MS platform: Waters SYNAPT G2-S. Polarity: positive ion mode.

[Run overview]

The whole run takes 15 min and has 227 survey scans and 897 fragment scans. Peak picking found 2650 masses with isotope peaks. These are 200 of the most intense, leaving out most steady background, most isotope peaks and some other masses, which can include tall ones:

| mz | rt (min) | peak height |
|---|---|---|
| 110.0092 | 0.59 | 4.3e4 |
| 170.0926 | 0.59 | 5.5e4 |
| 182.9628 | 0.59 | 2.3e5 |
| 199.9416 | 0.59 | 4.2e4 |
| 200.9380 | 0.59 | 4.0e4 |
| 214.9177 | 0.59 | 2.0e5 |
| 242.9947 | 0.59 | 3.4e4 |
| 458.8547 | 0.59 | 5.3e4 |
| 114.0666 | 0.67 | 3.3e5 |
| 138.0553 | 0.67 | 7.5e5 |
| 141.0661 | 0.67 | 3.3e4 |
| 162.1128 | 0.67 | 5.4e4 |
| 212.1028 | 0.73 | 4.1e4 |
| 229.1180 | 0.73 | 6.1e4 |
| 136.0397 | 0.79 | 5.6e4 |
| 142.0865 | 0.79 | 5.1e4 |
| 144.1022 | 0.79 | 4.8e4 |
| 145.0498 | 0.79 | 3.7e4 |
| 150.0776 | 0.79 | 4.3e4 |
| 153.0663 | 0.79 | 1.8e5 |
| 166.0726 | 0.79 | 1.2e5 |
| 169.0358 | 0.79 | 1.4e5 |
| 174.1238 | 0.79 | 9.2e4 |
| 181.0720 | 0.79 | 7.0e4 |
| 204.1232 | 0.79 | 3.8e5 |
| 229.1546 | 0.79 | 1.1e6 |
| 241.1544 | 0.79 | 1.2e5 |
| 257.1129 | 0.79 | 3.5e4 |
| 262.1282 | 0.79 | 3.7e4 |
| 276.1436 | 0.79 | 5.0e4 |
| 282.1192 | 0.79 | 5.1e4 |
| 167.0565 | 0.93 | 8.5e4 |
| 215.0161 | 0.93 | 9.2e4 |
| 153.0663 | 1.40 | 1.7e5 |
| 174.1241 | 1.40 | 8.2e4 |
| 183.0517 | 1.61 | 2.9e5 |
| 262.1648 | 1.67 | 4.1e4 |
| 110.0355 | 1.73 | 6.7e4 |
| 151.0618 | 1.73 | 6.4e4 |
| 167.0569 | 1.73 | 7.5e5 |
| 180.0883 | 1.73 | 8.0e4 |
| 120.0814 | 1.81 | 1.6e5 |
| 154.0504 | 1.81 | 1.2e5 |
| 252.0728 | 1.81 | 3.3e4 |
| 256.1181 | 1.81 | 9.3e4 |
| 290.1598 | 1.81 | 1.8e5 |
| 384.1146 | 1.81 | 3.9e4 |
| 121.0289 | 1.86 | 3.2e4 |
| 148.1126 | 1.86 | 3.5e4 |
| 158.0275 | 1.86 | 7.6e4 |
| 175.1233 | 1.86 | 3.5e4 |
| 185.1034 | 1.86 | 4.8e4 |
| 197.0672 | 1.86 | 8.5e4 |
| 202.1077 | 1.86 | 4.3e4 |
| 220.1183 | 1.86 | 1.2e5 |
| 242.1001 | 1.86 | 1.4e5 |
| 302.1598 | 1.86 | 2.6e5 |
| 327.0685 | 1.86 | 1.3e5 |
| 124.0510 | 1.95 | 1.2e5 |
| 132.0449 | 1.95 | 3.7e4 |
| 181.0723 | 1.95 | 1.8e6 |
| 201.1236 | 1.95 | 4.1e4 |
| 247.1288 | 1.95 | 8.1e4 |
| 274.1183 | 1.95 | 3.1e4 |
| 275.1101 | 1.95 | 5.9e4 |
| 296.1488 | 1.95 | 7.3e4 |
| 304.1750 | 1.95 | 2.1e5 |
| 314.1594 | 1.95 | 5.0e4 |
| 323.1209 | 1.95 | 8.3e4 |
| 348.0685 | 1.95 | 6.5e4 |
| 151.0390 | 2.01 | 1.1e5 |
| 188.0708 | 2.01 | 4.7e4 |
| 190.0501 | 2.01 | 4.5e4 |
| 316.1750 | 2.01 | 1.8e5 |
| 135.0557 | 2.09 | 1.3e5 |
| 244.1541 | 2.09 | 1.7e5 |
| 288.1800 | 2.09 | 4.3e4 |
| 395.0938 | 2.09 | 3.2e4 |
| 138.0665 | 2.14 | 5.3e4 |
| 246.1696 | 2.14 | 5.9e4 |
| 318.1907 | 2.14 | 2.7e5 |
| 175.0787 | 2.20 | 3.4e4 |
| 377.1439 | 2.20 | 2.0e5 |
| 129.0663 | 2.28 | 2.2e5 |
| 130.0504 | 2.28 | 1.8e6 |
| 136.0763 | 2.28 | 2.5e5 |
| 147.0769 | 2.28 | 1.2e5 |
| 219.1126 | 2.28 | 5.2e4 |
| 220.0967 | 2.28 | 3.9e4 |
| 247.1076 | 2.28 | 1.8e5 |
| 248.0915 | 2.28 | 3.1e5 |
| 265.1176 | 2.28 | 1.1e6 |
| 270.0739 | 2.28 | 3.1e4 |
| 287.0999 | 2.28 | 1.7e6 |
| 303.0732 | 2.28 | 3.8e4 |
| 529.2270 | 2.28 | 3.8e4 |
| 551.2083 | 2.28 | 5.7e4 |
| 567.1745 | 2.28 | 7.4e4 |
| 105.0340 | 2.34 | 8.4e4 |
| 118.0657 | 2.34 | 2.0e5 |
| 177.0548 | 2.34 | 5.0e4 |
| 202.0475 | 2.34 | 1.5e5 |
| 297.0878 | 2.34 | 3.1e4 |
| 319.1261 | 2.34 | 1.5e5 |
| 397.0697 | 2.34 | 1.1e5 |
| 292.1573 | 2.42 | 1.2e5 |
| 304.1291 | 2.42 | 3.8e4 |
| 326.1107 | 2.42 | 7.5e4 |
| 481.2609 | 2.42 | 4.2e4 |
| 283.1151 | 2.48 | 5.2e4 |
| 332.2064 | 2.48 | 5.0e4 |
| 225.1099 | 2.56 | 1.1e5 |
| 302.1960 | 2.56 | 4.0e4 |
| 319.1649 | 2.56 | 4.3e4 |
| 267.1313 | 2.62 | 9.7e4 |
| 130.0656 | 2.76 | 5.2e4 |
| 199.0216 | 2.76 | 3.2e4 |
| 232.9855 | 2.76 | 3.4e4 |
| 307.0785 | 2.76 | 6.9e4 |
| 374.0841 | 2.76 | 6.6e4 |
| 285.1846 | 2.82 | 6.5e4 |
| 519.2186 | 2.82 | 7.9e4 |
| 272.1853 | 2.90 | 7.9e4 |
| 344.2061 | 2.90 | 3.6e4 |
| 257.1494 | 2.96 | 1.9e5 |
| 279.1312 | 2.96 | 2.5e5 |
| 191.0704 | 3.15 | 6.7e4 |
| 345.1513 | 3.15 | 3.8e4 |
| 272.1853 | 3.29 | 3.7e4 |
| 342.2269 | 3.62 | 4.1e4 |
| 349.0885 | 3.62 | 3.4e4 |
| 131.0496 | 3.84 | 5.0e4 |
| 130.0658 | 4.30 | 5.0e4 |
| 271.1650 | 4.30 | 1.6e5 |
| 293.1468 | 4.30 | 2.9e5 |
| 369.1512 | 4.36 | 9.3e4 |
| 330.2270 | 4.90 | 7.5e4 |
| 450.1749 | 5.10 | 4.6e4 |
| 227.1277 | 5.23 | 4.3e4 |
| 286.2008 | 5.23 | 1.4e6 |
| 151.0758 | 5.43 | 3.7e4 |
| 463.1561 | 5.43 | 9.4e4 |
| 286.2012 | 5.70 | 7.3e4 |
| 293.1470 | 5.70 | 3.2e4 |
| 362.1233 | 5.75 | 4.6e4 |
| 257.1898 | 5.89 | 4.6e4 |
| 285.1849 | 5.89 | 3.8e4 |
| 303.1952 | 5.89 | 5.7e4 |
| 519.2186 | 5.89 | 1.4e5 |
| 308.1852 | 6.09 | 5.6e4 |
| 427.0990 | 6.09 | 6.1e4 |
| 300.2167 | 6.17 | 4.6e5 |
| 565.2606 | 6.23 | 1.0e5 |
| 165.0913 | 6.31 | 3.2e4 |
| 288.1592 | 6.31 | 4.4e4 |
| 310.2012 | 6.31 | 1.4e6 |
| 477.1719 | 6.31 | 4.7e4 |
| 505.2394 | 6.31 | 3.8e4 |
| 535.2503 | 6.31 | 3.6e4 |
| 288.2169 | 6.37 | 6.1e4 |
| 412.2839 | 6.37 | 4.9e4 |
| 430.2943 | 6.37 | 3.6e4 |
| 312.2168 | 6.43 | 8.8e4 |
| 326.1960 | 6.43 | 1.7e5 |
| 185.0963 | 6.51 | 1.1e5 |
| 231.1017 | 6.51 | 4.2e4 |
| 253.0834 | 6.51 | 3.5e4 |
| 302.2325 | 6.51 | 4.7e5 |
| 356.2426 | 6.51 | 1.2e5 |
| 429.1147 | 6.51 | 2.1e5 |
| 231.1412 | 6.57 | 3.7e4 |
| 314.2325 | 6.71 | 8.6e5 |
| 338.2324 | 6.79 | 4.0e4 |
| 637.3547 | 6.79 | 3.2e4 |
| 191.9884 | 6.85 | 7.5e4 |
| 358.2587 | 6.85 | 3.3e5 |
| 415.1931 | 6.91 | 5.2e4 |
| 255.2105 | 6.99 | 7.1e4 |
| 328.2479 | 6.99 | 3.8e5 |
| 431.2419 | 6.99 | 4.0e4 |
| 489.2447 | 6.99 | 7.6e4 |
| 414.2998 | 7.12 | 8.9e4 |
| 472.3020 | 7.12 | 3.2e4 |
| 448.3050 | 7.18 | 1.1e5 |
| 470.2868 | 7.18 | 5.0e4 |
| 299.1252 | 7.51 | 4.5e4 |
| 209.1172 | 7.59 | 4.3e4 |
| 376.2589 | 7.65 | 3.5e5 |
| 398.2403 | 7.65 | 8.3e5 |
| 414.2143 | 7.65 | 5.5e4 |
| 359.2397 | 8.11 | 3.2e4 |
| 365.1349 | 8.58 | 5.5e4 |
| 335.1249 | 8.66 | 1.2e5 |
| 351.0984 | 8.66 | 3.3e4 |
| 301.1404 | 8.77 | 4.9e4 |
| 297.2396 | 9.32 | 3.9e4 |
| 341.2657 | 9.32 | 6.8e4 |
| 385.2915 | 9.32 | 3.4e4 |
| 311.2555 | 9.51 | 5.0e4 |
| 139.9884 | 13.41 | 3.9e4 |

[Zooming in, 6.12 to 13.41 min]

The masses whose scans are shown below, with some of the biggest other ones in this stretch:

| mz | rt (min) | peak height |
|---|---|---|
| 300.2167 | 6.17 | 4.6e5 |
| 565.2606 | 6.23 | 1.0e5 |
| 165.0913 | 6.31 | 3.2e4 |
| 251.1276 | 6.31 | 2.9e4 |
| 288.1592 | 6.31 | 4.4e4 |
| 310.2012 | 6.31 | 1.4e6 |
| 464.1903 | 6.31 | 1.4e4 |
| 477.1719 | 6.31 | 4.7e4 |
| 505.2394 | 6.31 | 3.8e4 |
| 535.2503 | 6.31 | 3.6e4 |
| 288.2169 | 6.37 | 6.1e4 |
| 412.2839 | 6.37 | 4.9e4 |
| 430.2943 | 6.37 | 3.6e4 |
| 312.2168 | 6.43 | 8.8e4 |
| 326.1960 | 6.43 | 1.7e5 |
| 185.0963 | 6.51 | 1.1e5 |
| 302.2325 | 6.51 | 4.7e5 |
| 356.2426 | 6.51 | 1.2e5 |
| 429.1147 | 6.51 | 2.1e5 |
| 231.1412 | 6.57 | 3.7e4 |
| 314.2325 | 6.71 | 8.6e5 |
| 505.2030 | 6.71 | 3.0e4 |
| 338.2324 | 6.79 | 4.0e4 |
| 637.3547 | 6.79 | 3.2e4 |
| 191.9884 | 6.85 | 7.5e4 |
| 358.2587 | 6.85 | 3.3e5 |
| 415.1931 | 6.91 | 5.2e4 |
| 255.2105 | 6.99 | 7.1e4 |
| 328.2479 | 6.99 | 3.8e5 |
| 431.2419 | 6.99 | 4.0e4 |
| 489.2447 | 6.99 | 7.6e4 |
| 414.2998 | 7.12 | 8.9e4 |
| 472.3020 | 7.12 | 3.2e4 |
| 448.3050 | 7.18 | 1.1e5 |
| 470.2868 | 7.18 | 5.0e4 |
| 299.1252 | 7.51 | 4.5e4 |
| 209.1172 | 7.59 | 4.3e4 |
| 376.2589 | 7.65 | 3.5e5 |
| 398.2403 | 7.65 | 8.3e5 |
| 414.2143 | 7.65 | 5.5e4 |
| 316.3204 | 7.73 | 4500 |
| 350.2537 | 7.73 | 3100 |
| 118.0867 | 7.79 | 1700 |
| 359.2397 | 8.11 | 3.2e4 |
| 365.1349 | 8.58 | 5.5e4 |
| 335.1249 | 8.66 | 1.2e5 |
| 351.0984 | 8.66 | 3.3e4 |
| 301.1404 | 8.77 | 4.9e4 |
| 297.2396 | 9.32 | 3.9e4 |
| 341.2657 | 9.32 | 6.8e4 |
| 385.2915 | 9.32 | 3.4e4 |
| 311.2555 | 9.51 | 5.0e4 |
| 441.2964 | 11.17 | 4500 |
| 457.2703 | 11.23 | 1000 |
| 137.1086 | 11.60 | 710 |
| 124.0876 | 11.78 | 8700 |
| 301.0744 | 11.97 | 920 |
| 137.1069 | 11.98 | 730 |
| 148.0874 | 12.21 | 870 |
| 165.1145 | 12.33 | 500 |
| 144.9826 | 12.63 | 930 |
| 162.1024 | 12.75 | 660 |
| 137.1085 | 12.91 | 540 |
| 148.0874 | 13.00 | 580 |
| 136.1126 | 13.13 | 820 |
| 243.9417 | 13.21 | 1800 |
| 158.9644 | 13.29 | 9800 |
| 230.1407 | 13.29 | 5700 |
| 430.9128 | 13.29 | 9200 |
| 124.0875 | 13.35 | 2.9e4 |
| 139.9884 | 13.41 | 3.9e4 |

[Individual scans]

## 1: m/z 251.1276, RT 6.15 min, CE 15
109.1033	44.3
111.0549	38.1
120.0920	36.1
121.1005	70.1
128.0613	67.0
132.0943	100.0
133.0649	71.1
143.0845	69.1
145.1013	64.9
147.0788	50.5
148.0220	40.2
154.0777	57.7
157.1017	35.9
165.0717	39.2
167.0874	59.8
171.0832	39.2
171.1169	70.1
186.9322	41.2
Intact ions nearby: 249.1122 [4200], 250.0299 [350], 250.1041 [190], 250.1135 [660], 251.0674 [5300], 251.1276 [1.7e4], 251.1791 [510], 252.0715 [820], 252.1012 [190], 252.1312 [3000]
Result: Ion formula probably C14H19O4+. Some main peaks are unassigned, so the spectrum may be mixed.

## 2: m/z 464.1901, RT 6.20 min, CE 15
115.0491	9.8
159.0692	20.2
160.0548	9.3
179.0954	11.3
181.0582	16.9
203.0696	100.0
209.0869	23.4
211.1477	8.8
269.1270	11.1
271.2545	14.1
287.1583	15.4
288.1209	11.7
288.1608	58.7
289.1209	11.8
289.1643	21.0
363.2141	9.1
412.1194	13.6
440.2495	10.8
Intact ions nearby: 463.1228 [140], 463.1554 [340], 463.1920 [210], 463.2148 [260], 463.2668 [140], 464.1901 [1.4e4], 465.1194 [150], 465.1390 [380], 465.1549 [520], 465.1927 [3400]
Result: Likely formula C23H29NO9 ([M+H]+, ion C23H30NO9+). Likely class: Organooxygen compounds. A better scan would help confirm this.
Peak formulas, by exact mass: 203.0696 = C12H11O3+; 211.1477 = C16H19+; 288.1608 = C17H22NO3+; 289.1209 = C20H17O2+
Possible structures for C23H29NO9 [M+H]+ (probability): COc1cc(C=CC=CC(=O)N2CCCCC2)ccc1OC1OC(C(=O)O)C(O)C(O)C1O (in silico): 0.19; COc1ccc(C=CC=CC(=O)N2CCCCC2)cc1OC1OC(C(=O)O)C(O)C(O)C1O (in silico): 0.03; none of these: 0.78

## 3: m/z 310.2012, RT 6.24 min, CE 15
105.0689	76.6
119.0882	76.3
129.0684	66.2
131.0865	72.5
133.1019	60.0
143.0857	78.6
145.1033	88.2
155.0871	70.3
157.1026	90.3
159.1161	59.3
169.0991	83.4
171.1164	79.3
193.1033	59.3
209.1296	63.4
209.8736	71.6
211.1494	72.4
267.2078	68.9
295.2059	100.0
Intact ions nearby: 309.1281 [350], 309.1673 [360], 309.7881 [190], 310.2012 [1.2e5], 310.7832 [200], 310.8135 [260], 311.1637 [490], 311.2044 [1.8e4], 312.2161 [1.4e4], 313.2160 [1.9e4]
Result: Ion formula probably C17H28NO4+. Some main peaks are unassigned, so the spectrum may be mixed.

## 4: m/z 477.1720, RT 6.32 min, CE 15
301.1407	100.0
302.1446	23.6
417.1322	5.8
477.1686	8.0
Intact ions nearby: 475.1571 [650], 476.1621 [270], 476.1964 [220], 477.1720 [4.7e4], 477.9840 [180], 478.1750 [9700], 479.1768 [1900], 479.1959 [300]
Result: Likely formula C22H30O10 ([M+Na]+, ion C22H30NaO10+). A better scan would help confirm this.
Peak formulas, by exact mass: 301.1407 = C16H22NaO4+; 477.1686 = precursor

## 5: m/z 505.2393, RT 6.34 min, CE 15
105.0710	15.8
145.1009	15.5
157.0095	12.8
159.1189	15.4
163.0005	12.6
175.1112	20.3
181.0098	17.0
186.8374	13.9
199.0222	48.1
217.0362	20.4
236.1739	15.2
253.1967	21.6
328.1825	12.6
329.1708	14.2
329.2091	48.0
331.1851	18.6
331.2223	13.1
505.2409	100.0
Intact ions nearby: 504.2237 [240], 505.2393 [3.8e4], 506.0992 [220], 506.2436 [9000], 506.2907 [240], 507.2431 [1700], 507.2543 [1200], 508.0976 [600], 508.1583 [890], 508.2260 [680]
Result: Likely formula C25H38O9 ([M+Na]+, ion C25H38NaO9+). A better scan would help confirm this.
Peak formulas, by exact mass: 105.0710 = C8H9+; 145.1009 = C11H13+; 157.0095 = C4H6NaO5+; 163.0005 = C6H4NaO4+; 175.1112 = C12H15O+; 181.0098 = C6H6NaO5+; 217.0362 = C8H9O7+; 253.1967 = C19H25+; 329.1708 = C18H26NaO4+; 329.2091 = C19H30NaO3+; 331.2223 = C19H32NaO3+; 505.2409 = precursor
Possible structures for C25H38O9 [M+Na]+ (probability): 11-beta-hydroxyandrosterone-3-glucuronide, CC12CC(O)C3C(CCC4CC(OC5OC(C(=O)O)C(O)C(O)C5O)CCC43C)C1CCC2=O: 0.13; none of these: 0.87

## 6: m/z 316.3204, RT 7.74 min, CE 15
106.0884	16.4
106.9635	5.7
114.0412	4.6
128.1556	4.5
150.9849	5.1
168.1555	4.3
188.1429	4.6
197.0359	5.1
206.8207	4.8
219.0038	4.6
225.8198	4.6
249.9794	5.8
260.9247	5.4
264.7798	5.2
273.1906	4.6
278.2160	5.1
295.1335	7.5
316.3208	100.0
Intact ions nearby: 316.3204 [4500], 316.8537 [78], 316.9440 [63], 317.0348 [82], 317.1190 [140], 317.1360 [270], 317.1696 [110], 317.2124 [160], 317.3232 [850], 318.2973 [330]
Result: Ion formula probably C19H42NO2+. A better scan would help confirm this.

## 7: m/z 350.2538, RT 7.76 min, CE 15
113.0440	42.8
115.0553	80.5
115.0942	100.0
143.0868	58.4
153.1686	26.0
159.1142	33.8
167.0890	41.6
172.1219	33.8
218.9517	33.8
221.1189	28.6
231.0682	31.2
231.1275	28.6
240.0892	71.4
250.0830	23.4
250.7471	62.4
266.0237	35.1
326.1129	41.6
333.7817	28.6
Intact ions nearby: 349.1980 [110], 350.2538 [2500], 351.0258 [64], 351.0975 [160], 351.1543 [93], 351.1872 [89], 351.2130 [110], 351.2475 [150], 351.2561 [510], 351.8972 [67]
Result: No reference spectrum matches. Formula: undetermined. Small ions: 143.0868 C11H11+, 115.0553 C9H7+.

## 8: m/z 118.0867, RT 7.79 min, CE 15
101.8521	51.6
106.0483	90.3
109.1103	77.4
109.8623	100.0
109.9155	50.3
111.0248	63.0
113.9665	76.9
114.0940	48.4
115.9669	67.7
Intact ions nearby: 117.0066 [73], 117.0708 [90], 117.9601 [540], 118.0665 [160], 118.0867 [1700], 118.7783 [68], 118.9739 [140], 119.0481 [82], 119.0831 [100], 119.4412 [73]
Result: Ion formula probably C5H12NO2+. Some main peaks are unassigned, so the spectrum may be mixed. The spectrum may be mixed.

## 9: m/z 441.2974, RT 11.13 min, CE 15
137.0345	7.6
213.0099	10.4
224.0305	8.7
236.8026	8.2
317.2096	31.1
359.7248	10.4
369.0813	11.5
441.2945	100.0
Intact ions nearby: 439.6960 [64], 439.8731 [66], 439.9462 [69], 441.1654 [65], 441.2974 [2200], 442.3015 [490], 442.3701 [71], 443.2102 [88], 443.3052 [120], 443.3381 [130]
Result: The ion is C26H42NaO4+. Another ion of the same compound would help confirm this.

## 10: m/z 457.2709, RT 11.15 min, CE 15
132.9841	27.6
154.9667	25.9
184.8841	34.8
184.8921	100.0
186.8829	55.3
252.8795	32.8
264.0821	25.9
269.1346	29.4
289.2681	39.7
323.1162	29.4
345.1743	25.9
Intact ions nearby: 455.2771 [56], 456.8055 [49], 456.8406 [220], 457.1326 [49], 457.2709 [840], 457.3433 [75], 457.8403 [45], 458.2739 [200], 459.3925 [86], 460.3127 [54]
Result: The ion is C26H42KO4+. Another ion of the same compound would help confirm this. Some main peaks are unassigned, so the spectrum may be mixed.

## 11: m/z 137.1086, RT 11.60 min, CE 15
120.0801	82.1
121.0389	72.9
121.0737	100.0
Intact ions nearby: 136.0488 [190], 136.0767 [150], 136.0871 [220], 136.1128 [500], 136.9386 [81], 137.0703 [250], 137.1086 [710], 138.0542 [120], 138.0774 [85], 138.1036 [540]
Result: Ion formula probably C8H13N2+. A better scan would help confirm this. The spectrum may be mixed.

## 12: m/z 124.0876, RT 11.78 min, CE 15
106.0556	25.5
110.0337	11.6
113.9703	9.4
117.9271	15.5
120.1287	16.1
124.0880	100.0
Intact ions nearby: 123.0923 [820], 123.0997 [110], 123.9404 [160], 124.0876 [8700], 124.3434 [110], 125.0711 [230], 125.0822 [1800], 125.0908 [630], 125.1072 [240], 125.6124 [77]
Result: Ion formula probably C6H10N3+. A better scan would help confirm this.

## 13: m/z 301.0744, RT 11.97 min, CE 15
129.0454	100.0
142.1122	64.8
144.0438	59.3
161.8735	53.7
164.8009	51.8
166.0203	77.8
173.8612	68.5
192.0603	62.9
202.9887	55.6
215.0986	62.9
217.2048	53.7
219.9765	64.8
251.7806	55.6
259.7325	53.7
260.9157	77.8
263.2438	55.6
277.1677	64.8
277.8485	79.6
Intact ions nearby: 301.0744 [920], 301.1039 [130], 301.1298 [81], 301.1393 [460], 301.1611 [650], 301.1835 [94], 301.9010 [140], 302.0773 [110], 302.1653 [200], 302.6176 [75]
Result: The ion is C18H15NaOP+. Another ion of the same compound would help confirm this. Some main peaks are unassigned, so the spectrum may be mixed. The spectrum may be mixed.

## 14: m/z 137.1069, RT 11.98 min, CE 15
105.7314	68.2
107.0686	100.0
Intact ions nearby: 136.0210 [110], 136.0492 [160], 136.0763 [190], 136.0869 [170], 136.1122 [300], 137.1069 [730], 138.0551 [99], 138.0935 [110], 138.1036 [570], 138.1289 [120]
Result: Ion formula probably C8H13N2+. A better scan would help confirm this. Some main peaks are unassigned, so the spectrum may be mixed. The spectrum may be mixed.

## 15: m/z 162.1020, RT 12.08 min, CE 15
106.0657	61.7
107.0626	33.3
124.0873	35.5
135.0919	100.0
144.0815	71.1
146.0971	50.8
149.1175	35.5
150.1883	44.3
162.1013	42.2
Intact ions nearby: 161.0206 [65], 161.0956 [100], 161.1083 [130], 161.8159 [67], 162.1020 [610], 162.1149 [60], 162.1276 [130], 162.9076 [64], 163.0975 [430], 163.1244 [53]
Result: Ion formula probably C9H12N3+. A better scan would help confirm this. The spectrum may be mixed.

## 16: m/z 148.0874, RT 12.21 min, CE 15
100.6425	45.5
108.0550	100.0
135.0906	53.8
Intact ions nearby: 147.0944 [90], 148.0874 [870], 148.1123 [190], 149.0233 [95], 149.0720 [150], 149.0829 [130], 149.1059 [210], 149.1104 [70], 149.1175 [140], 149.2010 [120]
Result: Likely formula C8H9N3 ([M+H]+, ion C8H10N3+). A better scan would help confirm this. The spectrum may be mixed.
Peak formulas, by exact mass: 108.0550 = C5H6N3+ loss of C3H4
Possible structures for C8H9N3 [M+H]+ (probability): c1cc2c(cn1)[nH]n2C1CC1: 0.07; 6-methylidene-7,8-dihydro-5H-pyrido[2,3-b]pyrazine, C=C1CCc2nccnc2N1: 0.06; 2-(3-methylideneazetidin-1-yl)pyrimidine, C=C1CN(c2ncccn2)C1: 0.04; none of these: 0.83

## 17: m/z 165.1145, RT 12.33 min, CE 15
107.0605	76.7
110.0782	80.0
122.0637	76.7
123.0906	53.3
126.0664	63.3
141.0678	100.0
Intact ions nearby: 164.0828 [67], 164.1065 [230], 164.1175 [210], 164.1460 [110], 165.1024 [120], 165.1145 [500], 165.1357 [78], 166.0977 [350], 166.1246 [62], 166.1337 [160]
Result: The ion is C8H13N4+. A better scan would help confirm this. Some main peaks are unassigned, so the spectrum may be mixed. The spectrum may be mixed.

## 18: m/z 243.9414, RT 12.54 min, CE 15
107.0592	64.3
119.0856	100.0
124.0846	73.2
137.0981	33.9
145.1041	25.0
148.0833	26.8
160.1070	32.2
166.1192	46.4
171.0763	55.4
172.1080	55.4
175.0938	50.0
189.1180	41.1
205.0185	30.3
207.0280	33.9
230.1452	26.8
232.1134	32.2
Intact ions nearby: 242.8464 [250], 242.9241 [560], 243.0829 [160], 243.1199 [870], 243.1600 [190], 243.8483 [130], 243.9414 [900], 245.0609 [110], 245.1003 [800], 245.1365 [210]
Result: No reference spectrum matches. Formula: undetermined. The spectrum may be mixed.

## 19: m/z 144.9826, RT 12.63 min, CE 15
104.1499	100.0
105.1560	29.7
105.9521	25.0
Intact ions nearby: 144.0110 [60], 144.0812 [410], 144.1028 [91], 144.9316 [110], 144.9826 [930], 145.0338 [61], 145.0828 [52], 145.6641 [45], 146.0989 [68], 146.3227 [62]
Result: Ion formula probably C5H2N2NaS+. A better scan would help confirm this. Some main peaks are unassigned, so the spectrum may be mixed.

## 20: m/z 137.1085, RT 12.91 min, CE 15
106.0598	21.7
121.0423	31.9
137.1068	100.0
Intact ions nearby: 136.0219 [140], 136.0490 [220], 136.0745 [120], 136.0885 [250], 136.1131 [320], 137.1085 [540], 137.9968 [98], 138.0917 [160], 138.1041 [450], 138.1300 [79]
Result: The ion is C8H13N2+. A better scan would help confirm this. The spectrum may be mixed.

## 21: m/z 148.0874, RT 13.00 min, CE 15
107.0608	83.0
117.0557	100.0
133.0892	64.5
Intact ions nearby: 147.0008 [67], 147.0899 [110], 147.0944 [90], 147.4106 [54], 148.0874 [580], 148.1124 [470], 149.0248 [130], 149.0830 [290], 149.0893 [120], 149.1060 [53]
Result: Ion formula probably C8H10N3+. A better scan would help confirm this. The spectrum may be mixed.

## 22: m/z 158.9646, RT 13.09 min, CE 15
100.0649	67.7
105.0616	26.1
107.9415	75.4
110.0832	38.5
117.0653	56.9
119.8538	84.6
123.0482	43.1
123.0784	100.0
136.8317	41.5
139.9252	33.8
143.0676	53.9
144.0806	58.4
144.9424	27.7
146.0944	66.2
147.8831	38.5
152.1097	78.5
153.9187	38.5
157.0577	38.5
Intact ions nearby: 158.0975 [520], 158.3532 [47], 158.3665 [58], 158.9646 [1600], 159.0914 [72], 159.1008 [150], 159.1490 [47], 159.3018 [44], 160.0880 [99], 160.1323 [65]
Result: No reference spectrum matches. Formula: undetermined.

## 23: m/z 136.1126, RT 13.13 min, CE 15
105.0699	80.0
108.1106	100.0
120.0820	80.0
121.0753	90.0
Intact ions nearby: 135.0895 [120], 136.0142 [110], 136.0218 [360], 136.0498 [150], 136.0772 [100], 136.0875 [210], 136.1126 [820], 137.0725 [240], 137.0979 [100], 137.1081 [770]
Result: Ion formula probably C9H14N+. Some main peaks are unassigned, so the spectrum may be mixed. The spectrum may be mixed.

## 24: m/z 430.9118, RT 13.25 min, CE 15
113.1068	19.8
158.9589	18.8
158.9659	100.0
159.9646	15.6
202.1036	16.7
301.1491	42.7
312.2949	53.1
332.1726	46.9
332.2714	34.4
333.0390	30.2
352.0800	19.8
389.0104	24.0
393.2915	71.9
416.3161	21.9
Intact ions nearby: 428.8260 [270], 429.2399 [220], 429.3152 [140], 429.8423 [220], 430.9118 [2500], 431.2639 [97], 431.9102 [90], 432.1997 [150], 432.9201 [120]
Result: Reads as salt cluster ion. A better scan would help confirm this.

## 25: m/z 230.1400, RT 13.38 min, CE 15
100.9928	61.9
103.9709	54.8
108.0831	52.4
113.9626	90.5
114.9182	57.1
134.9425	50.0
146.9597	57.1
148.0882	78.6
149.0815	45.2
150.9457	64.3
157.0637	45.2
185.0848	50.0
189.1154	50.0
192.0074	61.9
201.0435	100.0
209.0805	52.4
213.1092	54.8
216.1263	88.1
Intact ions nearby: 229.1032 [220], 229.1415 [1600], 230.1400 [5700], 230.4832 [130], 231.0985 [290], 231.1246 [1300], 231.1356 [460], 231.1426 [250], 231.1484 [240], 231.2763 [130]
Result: Ion formula probably C12H16N5+. Another ion of the same compound would help confirm this. Some main peaks are unassigned, so the spectrum may be mixed.

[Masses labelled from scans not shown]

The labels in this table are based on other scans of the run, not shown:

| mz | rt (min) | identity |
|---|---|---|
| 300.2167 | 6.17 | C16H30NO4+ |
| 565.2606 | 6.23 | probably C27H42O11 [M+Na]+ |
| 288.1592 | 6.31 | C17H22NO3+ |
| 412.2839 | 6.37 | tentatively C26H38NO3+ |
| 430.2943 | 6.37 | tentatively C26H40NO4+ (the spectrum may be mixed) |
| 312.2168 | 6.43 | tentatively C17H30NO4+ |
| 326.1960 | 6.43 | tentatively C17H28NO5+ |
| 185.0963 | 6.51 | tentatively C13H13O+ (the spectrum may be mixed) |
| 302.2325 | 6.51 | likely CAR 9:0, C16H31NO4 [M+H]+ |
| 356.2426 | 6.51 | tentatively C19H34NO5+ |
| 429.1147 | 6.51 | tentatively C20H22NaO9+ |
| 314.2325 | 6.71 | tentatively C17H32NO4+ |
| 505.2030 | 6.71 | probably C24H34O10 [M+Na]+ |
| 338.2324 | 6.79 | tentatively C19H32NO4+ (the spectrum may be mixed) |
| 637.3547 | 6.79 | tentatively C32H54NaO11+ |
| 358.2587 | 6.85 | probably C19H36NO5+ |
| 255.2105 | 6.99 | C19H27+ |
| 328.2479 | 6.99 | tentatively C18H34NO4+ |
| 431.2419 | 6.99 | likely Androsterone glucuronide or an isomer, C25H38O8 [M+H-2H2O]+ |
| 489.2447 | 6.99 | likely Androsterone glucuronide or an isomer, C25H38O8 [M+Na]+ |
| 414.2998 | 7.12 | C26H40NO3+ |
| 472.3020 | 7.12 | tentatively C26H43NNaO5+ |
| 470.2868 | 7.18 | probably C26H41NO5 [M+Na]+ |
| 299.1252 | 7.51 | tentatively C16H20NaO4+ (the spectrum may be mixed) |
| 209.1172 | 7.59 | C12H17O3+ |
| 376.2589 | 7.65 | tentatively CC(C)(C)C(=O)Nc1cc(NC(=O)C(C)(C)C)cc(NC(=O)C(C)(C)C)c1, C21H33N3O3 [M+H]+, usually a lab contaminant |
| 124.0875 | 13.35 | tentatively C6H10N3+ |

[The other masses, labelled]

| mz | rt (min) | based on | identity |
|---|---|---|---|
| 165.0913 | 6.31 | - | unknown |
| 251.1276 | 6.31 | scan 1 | tentatively C14H19O4+ (the spectrum may be mixed) |
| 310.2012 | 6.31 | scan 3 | tentatively C17H28NO4+ (the spectrum may be mixed) |
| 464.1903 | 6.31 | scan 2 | probably C23H29NO9 [M+H]+ |
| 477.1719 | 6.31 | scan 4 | probably C22H30O10 [M+Na]+ |
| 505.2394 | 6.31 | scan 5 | probably C25H38O9 [M+Na]+ |
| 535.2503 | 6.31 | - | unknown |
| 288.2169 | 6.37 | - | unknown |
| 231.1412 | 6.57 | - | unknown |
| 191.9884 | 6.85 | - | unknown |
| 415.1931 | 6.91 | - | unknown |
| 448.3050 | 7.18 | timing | probably [M+H]+ of the molecule that gives 470.2868 (C26H41NO5) |
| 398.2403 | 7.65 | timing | probably [M+Na]+ of the molecule that gives 376.2589 (C21H33N3O3), usually a lab contaminant |
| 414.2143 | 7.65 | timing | probably [M+K]+ of the molecule that gives 376.2589 (C21H33N3O3), usually a lab contaminant |
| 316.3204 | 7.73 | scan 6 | tentatively C19H42NO2+ |
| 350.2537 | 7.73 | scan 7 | unknown |
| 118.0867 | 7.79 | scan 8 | tentatively C5H12NO2+ (the spectrum may be mixed) |
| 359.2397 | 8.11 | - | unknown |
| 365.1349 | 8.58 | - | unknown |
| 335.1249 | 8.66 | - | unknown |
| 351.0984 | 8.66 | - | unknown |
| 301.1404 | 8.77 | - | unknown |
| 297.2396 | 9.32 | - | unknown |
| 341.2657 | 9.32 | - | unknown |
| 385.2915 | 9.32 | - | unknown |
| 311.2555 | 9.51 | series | likely an ethoxylated polymer, one of a series with steps of C2H4O |
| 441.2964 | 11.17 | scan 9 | probably C26H42NaO4+ |
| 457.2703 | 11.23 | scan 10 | probably C26H42KO4+ (the spectrum may be mixed) |
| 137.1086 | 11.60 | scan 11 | tentatively C8H13N2+ (the spectrum may be mixed) |
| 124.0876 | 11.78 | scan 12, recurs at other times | tentatively C6H10N3+ (perhaps background, or a peak's tail) |
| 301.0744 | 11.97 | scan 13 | probably C18H15NaOP+ (the spectrum may be mixed) |
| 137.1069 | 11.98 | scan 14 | tentatively C8H13N2+ (the spectrum may be mixed) |
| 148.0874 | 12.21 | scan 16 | probably C8H9N3 [M+H]+ (the spectrum may be mixed) |
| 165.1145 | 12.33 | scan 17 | probably C8H13N4+ (the spectrum may be mixed) |
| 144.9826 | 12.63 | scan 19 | tentatively C5H2N2NaS+ (the spectrum may be mixed) |
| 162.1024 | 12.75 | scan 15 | tentatively C9H12N3+ (the spectrum may be mixed) |
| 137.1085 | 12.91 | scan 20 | probably C8H13N2+ (the spectrum may be mixed) |
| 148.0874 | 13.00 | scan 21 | tentatively C8H10N3+ (the spectrum may be mixed) |
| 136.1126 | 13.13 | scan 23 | tentatively C9H14N+ (the spectrum may be mixed) |
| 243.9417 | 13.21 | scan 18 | unknown |
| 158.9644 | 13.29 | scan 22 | unknown |
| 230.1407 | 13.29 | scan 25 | tentatively C12H16N5+ (the spectrum may be mixed) |
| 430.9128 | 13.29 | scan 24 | probably a salt cluster ion |
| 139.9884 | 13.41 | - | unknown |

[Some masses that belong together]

- At 7.18 min, 2 masses probably come from one molecule, C26H41NO5: 470.2868 [M+Na]+ and 448.3050 [M+H]+.
- At 7.65 min, 3 masses probably come from one molecule, tentatively CC(C)(C)C(=O)Nc1cc(NC(=O)C(C)(C)C)cc(NC(=O)C(C)(C)C)c1 (C21H33N3O3), usually a lab contaminant: 376.2589 [M+H]+, 398.2403 [M+Na]+ and 414.2143 [M+K]+.